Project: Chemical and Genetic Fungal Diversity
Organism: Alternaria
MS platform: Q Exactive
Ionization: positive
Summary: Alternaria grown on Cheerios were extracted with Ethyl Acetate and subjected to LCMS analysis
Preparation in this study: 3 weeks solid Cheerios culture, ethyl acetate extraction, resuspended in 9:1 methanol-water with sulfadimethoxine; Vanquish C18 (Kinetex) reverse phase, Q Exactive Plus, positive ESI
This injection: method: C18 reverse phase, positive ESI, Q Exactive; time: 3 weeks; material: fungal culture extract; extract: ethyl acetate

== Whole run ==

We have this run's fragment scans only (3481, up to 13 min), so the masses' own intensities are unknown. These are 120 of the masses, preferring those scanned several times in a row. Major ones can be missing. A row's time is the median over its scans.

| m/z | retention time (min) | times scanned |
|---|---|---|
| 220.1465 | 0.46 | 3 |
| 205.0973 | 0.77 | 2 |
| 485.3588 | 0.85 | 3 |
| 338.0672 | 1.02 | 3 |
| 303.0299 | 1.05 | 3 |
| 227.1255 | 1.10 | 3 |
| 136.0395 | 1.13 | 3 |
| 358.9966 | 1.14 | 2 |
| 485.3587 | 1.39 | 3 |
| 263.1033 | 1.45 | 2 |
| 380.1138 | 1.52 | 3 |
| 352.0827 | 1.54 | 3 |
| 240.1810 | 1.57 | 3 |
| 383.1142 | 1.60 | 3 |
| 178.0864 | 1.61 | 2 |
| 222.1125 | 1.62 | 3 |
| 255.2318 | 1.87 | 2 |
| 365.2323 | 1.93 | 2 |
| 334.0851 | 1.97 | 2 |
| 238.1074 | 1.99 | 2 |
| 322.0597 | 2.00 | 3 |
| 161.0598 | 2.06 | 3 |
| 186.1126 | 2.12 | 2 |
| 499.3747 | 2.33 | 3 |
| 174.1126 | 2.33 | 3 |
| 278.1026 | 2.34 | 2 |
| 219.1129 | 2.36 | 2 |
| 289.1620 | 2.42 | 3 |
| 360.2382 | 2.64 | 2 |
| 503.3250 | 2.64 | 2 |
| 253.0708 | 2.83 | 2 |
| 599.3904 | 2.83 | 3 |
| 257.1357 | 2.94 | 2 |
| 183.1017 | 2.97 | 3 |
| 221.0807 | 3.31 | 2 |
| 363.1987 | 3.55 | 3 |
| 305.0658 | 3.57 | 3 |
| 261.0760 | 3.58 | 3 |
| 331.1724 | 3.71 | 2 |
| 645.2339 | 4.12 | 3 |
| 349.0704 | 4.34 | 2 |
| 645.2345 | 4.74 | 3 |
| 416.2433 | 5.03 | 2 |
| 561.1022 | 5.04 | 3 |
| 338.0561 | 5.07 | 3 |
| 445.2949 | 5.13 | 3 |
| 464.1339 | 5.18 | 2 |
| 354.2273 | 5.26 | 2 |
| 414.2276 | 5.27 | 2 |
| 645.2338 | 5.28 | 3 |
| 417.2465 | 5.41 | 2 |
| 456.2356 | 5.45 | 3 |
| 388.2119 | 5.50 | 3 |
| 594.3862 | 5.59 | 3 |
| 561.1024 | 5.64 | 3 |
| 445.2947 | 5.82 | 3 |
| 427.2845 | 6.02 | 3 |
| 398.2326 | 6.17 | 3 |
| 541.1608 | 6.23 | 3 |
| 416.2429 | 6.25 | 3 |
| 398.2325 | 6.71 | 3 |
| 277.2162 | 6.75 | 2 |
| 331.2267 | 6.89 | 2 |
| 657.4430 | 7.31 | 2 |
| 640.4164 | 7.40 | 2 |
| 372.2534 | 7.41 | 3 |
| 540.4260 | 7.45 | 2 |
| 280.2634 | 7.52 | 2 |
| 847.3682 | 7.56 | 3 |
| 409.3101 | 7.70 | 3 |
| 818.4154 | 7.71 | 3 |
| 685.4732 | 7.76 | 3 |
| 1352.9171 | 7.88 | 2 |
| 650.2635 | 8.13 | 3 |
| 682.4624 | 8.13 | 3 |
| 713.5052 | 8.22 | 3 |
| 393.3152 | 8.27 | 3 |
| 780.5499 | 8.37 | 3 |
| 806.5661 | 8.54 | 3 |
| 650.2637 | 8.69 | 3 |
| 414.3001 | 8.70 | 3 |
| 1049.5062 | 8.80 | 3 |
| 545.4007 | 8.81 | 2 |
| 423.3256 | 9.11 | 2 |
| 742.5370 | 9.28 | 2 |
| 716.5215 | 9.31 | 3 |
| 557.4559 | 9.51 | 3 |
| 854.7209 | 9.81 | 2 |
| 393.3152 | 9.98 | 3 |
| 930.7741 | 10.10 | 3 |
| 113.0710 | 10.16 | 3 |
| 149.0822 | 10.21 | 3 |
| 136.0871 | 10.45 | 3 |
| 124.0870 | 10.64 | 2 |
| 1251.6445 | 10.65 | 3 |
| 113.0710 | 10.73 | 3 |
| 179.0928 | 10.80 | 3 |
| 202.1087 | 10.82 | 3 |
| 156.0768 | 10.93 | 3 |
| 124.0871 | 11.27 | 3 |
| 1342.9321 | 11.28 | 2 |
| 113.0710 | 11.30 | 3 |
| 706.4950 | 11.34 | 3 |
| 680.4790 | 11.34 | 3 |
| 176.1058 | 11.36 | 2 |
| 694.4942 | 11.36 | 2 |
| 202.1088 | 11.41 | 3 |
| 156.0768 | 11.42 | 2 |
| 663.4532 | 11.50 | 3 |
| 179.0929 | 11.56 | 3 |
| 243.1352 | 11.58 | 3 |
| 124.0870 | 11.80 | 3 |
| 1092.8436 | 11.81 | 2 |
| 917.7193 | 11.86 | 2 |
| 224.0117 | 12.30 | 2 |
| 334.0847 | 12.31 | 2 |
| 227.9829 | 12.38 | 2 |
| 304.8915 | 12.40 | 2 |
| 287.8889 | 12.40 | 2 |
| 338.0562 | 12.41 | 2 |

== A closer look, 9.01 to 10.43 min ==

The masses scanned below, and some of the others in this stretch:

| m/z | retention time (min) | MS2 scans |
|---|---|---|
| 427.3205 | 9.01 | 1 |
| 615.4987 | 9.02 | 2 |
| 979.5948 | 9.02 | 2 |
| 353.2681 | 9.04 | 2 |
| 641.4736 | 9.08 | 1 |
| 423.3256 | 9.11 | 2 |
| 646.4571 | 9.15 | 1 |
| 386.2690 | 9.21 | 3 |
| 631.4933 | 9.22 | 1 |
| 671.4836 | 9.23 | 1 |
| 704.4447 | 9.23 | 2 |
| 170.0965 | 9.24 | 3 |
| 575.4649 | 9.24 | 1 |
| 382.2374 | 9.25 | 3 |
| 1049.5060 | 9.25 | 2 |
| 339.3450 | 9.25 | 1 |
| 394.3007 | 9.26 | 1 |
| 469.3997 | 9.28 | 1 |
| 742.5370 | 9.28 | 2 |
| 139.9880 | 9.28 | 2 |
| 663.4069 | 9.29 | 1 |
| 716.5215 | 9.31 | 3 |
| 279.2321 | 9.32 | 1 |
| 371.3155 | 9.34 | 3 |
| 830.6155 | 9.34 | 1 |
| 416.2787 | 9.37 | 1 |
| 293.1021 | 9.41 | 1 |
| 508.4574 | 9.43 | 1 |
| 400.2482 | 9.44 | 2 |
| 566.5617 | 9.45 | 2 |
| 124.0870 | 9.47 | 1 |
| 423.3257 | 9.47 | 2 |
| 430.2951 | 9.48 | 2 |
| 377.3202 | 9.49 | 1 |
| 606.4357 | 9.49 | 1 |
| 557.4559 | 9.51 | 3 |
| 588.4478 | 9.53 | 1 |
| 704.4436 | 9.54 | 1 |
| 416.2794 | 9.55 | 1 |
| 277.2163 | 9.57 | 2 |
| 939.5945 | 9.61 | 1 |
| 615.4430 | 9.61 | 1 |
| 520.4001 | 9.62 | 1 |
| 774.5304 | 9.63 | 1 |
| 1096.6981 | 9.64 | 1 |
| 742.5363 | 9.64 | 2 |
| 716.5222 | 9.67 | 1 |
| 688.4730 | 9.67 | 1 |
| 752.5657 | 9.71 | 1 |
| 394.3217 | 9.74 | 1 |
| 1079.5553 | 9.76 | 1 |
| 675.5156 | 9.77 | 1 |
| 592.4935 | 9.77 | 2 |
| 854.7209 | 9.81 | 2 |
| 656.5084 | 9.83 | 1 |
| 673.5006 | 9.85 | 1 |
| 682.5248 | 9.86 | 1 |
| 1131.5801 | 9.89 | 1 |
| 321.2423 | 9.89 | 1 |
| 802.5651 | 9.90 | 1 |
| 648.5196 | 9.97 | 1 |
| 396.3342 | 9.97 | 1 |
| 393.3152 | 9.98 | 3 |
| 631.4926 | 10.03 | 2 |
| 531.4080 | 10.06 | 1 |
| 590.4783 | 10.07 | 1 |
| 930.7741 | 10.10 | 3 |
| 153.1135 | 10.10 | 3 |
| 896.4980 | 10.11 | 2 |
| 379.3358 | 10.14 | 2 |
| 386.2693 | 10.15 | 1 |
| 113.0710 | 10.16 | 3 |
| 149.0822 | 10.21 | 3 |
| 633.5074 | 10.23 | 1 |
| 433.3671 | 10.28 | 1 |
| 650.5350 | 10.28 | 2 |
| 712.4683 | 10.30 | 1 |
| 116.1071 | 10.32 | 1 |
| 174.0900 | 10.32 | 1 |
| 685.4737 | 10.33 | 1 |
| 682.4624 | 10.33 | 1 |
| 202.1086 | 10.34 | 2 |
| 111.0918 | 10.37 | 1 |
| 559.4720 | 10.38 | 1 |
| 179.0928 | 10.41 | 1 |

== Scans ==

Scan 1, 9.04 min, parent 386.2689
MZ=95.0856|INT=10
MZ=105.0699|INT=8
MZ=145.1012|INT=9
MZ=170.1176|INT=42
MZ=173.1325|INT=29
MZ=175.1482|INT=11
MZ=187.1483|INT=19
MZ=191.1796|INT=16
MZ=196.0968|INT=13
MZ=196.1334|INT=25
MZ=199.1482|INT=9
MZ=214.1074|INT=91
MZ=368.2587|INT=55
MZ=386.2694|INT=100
Neutral losses: H2O to 368.2587. Likely formula C24H35NO3 ([M+H]+, ion C24H36NO3+).

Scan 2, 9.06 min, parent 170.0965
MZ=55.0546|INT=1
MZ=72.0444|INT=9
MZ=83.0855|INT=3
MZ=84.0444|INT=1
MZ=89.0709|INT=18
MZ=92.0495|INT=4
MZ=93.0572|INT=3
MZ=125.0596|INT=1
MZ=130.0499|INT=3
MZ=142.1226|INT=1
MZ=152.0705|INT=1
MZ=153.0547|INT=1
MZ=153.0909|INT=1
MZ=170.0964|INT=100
Neutral losses: C6H6 to 92.0495. Composition C12H12N+; not identified further.

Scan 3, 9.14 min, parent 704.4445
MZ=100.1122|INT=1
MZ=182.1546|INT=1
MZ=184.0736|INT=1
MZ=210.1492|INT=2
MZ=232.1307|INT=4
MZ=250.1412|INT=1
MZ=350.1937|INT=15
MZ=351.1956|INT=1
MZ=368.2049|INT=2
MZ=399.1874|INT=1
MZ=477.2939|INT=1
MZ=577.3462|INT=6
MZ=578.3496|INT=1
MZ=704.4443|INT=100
[M+Na]+ of Enniatin A (C36H63N3O9); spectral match. CCC(C)C1C(=O)OC(C(C)C)C(=O)N(C)C(C(C)CC)C(=O)OC(C(C)C)C(=O)N(C)C(C(C)CC)C(=O)OC(C(C)C)C(=O)N1C Regioisomers cannot be ruled out by MS2. Belongs to Organic acids and derivatives > Peptidomimetics.

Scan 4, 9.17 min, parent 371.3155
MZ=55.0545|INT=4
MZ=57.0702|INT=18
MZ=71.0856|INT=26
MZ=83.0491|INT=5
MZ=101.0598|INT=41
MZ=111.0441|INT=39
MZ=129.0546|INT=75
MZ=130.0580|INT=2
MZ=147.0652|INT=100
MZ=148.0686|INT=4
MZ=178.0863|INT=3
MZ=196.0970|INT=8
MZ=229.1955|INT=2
[M+H]+, C22H42O4, C(=O)(CCCCC(=O)OCC(CC)CCCC)OCC(CC)CCCC, Di(2-ethylhexyl) adipate [level 2]. (Lipids and lipid-like molecules > Fatty Acyls)

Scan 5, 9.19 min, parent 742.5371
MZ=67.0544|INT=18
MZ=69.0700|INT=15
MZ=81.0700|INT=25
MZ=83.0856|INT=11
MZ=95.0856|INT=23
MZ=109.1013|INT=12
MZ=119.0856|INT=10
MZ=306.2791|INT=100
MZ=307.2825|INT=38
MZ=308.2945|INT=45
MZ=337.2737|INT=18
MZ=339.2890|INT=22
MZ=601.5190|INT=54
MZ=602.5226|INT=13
PE 36:3, C41H76NO8P, [M+H]+; phosphatidylethanolamine by its class-specific fragments. Only the total of carbons and double bonds is known.

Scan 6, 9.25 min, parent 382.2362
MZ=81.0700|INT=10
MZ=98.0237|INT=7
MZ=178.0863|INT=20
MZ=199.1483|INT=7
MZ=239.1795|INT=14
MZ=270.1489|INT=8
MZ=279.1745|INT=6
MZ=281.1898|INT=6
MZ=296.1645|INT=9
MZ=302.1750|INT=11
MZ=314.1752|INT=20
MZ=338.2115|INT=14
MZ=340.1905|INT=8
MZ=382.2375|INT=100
Composition C24H32NO3+; not identified further.

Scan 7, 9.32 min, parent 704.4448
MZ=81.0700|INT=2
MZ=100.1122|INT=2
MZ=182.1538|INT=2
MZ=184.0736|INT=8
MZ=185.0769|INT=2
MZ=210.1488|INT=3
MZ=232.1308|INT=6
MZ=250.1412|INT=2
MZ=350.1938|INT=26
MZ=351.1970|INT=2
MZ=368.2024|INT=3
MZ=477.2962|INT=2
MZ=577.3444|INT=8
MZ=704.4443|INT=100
Tentative: Enniatin A (C36H63N3O9, [M+Na]+), CCC(C)C1C(=O)OC(C(C)C)C(=O)N(C)C(C(C)CC)C(=O)OC(C(C)C)C(=O)N(C)C(C(C)CC)C(=O)OC(C(C)C)C(=O)N1C, or a close isomer. Compound class: Organic acids and derivatives > Peptidomimetics.

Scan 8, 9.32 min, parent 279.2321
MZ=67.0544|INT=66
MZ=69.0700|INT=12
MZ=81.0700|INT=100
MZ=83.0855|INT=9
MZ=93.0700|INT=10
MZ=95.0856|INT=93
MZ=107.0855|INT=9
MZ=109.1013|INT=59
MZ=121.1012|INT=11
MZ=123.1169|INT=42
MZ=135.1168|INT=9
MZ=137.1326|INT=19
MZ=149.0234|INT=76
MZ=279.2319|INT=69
Composition C18H31O2+; not identified further.

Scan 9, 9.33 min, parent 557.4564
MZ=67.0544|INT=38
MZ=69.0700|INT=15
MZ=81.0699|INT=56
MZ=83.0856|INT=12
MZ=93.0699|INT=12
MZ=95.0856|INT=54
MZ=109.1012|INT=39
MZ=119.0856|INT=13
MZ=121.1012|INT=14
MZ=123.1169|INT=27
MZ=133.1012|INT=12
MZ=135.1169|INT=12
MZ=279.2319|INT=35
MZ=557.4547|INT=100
Composition C36H61O4+; not identified further. Likely class: Fatty Acyls.

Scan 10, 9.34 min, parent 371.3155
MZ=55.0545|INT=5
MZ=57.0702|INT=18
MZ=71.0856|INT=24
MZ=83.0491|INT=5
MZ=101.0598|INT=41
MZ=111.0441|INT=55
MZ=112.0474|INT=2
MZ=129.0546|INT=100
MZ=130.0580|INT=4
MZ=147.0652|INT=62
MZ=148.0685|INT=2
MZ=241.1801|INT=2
[M+H]+ of Di(2-ethylhexyl) adipate (C22H42O4); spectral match. CCCCC(CC)COC(=O)CCCCC(=O)OCC(CC)CCCC Stereochemistry is not determined. Compound class: Fatty Acyls.

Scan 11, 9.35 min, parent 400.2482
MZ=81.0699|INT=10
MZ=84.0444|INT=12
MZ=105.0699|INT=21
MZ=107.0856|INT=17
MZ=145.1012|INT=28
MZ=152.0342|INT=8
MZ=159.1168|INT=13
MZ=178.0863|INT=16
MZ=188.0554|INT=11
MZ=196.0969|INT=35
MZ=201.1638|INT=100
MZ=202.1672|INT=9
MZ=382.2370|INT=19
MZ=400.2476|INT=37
Altersetin, C24H33NO4, [M+H]+, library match (level 2). SMILES C(C)=CC=CC1C=CC2CC(C)CCC2C1(C)C(O)=C1C(=O)C(C(C)O)N=C1O The isomer CC=CC=CC1C=CC2CC(C)CCC2C1(C)C(=O)c1c(O)[nH]c(C(C)O)c1O fits about as well. Belongs to Organoheterocyclic compounds > Pyrrolines.

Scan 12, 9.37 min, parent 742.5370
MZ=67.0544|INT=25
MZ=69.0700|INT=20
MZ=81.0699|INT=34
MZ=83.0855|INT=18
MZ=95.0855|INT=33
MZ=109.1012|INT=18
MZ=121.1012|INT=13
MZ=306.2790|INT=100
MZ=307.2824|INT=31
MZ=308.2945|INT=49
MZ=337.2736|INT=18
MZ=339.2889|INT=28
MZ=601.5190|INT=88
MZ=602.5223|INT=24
PE 36:3, C41H76NO8P, [M+H]+; phosphatidylethanolamine by its class-specific fragments. Sum composition; the individual chains are not resolved.

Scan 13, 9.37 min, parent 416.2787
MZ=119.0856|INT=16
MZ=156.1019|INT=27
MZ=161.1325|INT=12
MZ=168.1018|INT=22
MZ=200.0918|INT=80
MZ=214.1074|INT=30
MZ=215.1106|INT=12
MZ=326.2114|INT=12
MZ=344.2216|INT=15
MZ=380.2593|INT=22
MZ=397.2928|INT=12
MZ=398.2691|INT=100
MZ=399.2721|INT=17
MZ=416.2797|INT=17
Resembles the [M+H]+ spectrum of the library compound (CCC(C)c1c(O)c(C(=O)C2C3C(C)CC(C)CC3C=CC2C2(C)OC2C)c(O)n1C, m/z 430.2952); the precursor differs by -CH2. Formula C25H37NO4, [M+H]+. Likely change: one CH2 fewer (demethylated form or lower homolog). The scaffold is a hypothesis.

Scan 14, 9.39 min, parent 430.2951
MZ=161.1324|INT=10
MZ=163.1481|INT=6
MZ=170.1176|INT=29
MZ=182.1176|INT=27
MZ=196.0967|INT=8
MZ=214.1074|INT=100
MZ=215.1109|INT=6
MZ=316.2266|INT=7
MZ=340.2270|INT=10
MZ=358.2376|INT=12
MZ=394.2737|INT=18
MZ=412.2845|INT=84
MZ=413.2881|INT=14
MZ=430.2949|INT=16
Level 2: C26H39NO4 | [M+H]+ | CCC(C)c1c(O)c(C(=O)C2C3C(C)CC(C)CC3C=CC2C2(C)OC2C)c(O)n1C

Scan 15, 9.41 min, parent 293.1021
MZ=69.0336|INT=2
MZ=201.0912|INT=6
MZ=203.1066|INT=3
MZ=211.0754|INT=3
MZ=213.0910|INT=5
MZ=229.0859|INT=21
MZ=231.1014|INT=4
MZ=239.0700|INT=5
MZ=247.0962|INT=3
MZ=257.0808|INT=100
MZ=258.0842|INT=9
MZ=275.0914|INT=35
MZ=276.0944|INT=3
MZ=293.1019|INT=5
[M+H]+ of Altenuene (C15H16O6); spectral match. c1(O)cc(OC)cc2c1C(=O)OC1(C)CC(O)C(O)C=C21 Isomers are not excluded. (Organoheterocyclic compounds > Benzopyrans)

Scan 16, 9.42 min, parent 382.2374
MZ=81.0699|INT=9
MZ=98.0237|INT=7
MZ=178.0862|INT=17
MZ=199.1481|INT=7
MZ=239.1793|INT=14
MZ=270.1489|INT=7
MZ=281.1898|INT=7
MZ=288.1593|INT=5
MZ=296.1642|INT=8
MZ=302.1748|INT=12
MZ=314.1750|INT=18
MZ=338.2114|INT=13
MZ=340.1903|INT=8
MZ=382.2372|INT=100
Composition C24H32NO3+; not identified further.

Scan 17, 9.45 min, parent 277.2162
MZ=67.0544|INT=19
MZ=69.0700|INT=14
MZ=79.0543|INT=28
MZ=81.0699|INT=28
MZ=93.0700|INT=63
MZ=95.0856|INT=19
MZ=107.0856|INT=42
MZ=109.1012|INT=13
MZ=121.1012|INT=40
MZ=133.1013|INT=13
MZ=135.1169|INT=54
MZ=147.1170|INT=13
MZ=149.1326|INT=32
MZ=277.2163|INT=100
Composition C18H29O2+; not identified further.

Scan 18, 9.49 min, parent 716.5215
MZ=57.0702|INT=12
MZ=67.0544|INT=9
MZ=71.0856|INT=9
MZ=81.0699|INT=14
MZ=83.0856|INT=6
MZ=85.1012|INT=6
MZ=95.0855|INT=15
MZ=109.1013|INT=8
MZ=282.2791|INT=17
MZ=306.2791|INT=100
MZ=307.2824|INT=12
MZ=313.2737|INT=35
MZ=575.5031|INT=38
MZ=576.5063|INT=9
Fragments are those of a phosphatidylethanolamine. Mass fits PE 34:2, C39H74NO8P, as [M+H]+.

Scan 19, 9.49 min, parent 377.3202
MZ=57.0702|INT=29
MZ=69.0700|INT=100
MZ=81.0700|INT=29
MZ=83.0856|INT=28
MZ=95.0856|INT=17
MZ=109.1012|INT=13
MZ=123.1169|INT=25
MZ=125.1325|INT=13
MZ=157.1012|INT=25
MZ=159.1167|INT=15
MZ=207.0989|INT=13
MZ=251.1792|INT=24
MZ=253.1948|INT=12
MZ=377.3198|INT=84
Composition C28H41+; not identified further. Likely class: Steroids and steroid derivatives.

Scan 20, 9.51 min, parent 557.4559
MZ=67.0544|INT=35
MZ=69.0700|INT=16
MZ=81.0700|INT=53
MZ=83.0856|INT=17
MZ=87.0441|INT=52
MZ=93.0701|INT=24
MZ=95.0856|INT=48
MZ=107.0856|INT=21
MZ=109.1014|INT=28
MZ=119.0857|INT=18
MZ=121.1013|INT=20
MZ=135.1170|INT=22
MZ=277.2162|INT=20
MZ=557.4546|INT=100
Composition C36H61O4+; not identified further. Likely class: Fatty Acyls.

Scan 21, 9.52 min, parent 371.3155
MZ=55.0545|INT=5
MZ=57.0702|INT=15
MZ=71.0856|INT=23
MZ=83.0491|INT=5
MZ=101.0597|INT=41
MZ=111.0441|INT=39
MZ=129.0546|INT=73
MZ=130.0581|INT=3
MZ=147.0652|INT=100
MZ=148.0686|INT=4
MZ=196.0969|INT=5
C22H42O4, seen as [M+H]+. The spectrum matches Di(2-ethylhexyl) adipate, CCCCC(CC)COC(=O)CCCCC(=O)OCC(CC)CCCC (MSI level 2). Stereochemistry is not determined. Belongs to Lipids and lipid-like molecules / Fatty Acyls.

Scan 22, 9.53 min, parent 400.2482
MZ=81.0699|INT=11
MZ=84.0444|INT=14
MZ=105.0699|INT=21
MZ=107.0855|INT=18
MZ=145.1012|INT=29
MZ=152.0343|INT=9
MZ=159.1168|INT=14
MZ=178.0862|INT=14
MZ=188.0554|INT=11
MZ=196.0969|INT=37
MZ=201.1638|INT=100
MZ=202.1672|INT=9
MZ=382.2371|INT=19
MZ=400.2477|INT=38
Level 2: Altersetin | C24H33NO4 | [M+H]+ | CC=CC=CC1C=CC2CC(C)CCC2C1(C)C(O)=C1C(=O)C(C(C)O)N=C1O The spectrum does not separate it from CC=CC=CC1C=CC2CC(C)CCC2C1(C)C(=O)c1c(O)[nH]c(C(C)O)c1O. Class: Organoheterocyclic compounds > Pyrrolines.

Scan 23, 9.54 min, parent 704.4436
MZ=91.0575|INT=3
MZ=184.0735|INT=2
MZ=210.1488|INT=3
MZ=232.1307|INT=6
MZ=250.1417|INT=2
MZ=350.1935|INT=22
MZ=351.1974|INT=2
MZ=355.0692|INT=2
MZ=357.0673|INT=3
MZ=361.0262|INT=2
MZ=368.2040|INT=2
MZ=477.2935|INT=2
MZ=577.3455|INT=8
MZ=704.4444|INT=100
[M+Na]+ of C36H63N3O9. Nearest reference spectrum Enniatin A, O1C(=O)C(C(C)CC)N(C)C(=O)C(C(C)C)OC(=O)C(C(C)CC)N(C)C(=O)C(C(C)C)OC(=O)C(C(C)CC)N(C)C(=O)C1C(C)C; the fit is partial, so an isomer is as likely. Compound class: Organic acids and derivatives / Peptidomimetics.

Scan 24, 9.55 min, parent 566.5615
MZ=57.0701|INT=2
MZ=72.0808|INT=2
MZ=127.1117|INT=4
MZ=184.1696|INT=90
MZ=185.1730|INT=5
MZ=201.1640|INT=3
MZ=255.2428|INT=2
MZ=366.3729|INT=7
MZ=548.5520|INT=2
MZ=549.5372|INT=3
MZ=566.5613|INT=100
Likely formula C35H71N3O2 ([M+H]+, ion C35H72N3O2+). Likely class: Fatty Acyls.
Chance of each structure for C35H71N3O2 [M+H]+: CCCCCCCCCCCCCCCCCCCC(=O)NCCCCNCCCNC(=O)CCCCCCC (in silico), p=14%; not listed, p=86%

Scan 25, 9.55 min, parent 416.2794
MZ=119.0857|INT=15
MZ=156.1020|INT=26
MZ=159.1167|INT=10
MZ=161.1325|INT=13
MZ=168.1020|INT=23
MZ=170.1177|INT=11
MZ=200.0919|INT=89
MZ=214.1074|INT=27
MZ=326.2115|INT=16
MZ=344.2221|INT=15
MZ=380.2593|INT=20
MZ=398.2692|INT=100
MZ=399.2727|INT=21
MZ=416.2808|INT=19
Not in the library, but it fragments like a known compound (CCC(C)c1c(O)c(C(=O)C2C3C(C)CC(C)CC3C=CC2C2(C)OC2C)c(O)n1C) offset by -14.0157 = -CH2. Ion C25H38NO4+, neutral C25H37NO4. Reads as one CH2 fewer (demethylated form or lower homolog). The formula is firmer than the structure.

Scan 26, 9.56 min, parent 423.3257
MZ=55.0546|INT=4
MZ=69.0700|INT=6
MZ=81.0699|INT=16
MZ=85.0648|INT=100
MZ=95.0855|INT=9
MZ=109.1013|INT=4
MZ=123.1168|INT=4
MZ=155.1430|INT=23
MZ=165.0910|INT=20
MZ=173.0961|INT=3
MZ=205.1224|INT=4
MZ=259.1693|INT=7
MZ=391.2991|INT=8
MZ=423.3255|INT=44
Best ion formula, uncertain: C29H43O2+.

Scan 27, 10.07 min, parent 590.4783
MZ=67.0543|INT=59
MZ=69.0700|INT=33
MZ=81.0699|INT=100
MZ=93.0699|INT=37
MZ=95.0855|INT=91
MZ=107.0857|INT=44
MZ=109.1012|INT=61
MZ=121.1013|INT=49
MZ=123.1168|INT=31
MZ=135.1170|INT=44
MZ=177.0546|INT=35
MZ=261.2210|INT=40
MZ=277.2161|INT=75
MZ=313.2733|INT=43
Level 3: DG 33:5 | C36H60O5 | [M+NH4]+. Only the total of carbons and double bonds is known.

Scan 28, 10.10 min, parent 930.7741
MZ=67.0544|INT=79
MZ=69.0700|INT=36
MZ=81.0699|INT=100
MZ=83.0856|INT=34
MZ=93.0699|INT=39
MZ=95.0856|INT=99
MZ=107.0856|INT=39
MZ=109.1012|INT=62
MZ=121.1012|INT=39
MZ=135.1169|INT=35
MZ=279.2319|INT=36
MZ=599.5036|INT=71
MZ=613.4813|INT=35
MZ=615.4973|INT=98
Likely formula C57H100O8 ([M+NH4]+, ion C57H104NO8+).

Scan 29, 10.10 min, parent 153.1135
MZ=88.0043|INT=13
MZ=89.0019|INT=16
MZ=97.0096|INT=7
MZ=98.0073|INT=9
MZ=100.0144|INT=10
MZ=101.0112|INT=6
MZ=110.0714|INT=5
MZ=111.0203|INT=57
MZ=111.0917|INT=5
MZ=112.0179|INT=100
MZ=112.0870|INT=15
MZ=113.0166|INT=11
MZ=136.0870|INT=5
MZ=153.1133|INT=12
Composition C7H13N4+; not identified further. This scan alone may not settle the call. Much of the strong signal is not assigned to this ion.

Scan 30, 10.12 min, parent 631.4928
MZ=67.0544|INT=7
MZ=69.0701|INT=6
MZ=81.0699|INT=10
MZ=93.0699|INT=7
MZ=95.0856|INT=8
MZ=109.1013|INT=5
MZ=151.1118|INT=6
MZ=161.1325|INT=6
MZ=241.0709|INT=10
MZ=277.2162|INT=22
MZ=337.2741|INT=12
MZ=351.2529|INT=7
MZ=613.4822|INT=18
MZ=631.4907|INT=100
Neutral losses: H2O to 613.4822. Best ion formula, uncertain: C37H68NaO6+.

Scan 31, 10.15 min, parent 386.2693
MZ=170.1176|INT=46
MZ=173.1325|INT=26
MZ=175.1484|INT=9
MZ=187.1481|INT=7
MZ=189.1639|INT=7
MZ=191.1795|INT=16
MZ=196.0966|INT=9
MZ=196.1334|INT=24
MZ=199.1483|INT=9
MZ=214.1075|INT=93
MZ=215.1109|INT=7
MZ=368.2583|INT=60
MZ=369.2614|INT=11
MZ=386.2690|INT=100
Neutral losses: H2O to 368.2583. Likely formula C24H35NO3 ([M+H]+, ion C24H36NO3+).

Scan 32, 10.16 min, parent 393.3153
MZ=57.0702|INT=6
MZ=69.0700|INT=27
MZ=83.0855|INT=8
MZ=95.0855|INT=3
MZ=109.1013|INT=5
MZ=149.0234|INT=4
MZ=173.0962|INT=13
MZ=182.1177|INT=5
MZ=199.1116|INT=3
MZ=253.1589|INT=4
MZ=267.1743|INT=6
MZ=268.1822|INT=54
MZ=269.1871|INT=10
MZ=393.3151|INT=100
Tentatively Ergosta-4,6,8(14),22-tetraen-3-one, CC(C)C(C)C=CC(C)C1CCC2=C3C=CC4=CC(=O)CCC4(C)C3CCC21C (C28H40O, [M+H]+).
Chance of each structure for C28H40O [M+H]+: Ergosta-4,6,8(14),22-tetraen-3-one, CC(C)C(C)C=CC(C)C1CCC2=C3C=CC4=CC(=O)CCC4(C)C3CCC21C, p=67%; not listed, p=33%

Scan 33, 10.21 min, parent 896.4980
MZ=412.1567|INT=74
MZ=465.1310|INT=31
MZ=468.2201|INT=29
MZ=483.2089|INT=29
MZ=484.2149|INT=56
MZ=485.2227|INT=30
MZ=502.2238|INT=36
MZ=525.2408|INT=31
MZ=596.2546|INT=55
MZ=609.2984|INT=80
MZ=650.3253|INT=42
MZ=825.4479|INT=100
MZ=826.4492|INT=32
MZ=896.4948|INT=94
Formula: undetermined. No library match.

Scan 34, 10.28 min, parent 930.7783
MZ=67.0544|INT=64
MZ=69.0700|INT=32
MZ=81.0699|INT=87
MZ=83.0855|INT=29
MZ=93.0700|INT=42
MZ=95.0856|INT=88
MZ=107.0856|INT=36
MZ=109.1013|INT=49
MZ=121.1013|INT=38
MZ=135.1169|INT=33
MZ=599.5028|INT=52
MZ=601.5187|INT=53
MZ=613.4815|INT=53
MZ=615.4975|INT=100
Likely formula C57H100O8 ([M+NH4]+, ion C57H104NO8+).

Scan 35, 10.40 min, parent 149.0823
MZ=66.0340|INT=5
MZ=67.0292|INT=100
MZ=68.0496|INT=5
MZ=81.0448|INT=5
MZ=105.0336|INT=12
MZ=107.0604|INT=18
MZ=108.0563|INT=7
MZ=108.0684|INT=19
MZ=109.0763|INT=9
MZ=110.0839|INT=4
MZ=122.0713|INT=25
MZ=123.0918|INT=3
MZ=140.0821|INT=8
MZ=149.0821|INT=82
Neutral losses: HCN to 122.0713. Likely formula C7H8N4 ([M+H]+, ion C7H9N4+).
Chance of each structure for C7H8N4 [M+H]+: (4,6-Dimethylpyrimidin-2-yl)cyanamide, Cc1cc(C)nc(NC#N)n1, p=18%; (2,6-dimethylpyrimidin-4-yl)cyanamide, Cc1cc(NC#N)nc(C)n1, p=10%; 5,7-dimethyl-[1,2,4]triazolo[1,5-a]pyrimidine, Cc1cc(C)n2ncnc2n1, p=6%; not listed, p=66%

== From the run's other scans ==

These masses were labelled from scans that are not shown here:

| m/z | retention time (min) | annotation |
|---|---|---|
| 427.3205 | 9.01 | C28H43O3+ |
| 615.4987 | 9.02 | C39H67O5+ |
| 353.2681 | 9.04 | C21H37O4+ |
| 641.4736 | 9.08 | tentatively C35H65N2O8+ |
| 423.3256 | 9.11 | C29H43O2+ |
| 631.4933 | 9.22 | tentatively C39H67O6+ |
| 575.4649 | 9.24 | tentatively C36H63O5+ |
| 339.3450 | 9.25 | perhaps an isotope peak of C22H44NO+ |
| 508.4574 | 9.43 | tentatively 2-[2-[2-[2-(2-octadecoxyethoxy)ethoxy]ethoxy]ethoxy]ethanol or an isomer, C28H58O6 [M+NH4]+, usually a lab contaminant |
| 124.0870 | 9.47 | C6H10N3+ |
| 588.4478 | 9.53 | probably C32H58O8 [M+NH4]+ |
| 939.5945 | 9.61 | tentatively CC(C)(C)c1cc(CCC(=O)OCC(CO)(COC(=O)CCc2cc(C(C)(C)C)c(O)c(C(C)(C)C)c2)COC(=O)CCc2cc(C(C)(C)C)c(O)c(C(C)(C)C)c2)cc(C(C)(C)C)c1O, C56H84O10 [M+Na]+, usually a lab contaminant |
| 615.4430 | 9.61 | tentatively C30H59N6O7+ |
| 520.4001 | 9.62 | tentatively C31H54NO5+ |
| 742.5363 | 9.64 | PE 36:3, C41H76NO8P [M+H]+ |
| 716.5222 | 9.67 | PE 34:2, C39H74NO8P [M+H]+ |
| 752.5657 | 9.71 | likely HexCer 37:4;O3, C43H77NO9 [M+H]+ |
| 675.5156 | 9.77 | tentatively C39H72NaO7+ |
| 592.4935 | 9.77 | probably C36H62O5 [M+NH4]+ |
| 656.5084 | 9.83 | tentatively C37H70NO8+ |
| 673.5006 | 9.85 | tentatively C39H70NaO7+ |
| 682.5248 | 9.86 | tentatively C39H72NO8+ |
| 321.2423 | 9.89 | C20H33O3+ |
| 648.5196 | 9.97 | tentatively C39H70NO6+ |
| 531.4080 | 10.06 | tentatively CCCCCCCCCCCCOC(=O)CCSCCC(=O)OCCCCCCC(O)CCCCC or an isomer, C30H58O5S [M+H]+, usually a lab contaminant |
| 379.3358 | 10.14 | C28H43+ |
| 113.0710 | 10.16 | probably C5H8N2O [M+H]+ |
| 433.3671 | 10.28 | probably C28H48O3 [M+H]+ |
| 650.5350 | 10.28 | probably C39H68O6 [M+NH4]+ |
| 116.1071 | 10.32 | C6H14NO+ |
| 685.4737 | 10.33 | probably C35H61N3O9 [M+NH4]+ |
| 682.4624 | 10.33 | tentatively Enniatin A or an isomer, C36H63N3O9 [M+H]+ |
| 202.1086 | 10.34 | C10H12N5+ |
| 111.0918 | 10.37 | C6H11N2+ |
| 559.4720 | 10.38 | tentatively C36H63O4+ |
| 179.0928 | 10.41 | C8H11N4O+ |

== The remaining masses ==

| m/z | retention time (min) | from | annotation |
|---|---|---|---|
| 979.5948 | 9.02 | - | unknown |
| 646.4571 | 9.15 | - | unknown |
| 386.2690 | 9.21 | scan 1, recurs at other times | probably C24H35NO3 [M+H]+ (perhaps background, or a peak's tail) |
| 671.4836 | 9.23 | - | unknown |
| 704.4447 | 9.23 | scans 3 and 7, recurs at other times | putatively Enniatin A or an isomer, C36H63N3O9 [M+Na]+ (perhaps background, or a peak's tail) |
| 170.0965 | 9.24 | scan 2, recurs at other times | probably C12H12N+ (perhaps background, or a peak's tail) |
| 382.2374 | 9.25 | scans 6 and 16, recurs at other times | C24H32NO3+ (perhaps background, or a peak's tail) |
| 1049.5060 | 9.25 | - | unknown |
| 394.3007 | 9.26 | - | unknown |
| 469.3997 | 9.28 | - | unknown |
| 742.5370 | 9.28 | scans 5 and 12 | PE 36:3, C41H76NO8P [M+H]+ |
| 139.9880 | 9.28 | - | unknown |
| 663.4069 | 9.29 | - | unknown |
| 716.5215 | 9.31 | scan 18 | PE 34:2, C39H74NO8P [M+H]+ |
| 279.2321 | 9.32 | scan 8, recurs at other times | C18H31O2+ (perhaps background, or a peak's tail) |
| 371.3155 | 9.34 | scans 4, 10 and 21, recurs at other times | putatively Di(2-ethylhexyl) adipate, C22H42O4 [M+H]+, usually a lab contaminant (perhaps background, or a peak's tail) |
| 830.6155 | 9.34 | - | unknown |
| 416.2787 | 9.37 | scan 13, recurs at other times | probably C25H37NO4 [M+H]+ (perhaps background, or a peak's tail) |
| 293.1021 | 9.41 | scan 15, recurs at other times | putatively Altenuene, C15H16O6 [M+H]+ (perhaps background, or a peak's tail) |
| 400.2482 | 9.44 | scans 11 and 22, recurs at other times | putatively Altersetin or an isomer, C24H33NO4 [M+H]+ (perhaps background, or a peak's tail) |
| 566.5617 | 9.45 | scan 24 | probably C35H71N3O2 [M+H]+ |
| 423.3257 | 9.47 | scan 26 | tentatively C29H43O2+ |
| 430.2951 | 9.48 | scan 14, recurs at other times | putatively CCC(C)c1c(O)c(C(=O)C2C3C(C)CC(C)CC3C=CC2C2(C)OC2C)c(O)n1C, C26H39NO4 [M+H]+ (perhaps background, or a peak's tail) |
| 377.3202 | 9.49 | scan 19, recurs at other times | C28H41+ (perhaps background, or a peak's tail) |
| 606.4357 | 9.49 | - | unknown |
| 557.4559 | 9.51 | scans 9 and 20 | C36H61O4+ |
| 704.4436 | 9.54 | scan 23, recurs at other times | tentatively Enniatin A or an isomer, C36H63N3O9 [M+Na]+ (perhaps background, or a peak's tail) |
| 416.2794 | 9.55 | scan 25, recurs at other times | C25H38NO4+ (perhaps background, or a peak's tail) |
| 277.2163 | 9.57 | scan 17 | C18H29O2+ |
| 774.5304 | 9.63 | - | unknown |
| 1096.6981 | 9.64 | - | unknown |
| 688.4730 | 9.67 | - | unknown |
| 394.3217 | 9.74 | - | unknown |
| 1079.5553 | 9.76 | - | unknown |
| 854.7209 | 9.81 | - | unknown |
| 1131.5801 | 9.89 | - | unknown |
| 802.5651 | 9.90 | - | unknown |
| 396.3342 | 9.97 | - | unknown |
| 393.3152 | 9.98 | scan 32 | tentatively Ergosta-4,6,8(14),22-tetraen-3-one, C28H40O [M+H]+ |
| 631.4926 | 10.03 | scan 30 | tentatively C37H68NaO6+ |
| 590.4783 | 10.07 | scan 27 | DG 33:5, C36H60O5 [M+NH4]+ |
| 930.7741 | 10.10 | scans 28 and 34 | probably C57H100O8 [M+NH4]+ |
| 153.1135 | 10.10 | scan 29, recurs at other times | probably C7H13N4+ (the spectrum may be mixed) (perhaps background, or a peak's tail) |
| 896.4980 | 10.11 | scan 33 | unknown |
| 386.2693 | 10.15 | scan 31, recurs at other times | probably C24H35NO3 [M+H]+ (perhaps background, or a peak's tail) |
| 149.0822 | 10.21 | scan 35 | probably C7H8N4 [M+H]+ |
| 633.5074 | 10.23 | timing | probably [M+H]+ of the molecule that gives 650.5350 (C39H68O6) |
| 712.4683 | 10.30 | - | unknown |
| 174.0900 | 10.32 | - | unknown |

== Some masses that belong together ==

- At 10.28 min, 2 masses probably come from one molecule, C39H68O6: 650.5350 [M+NH4]+ and 633.5074 [M+H]+.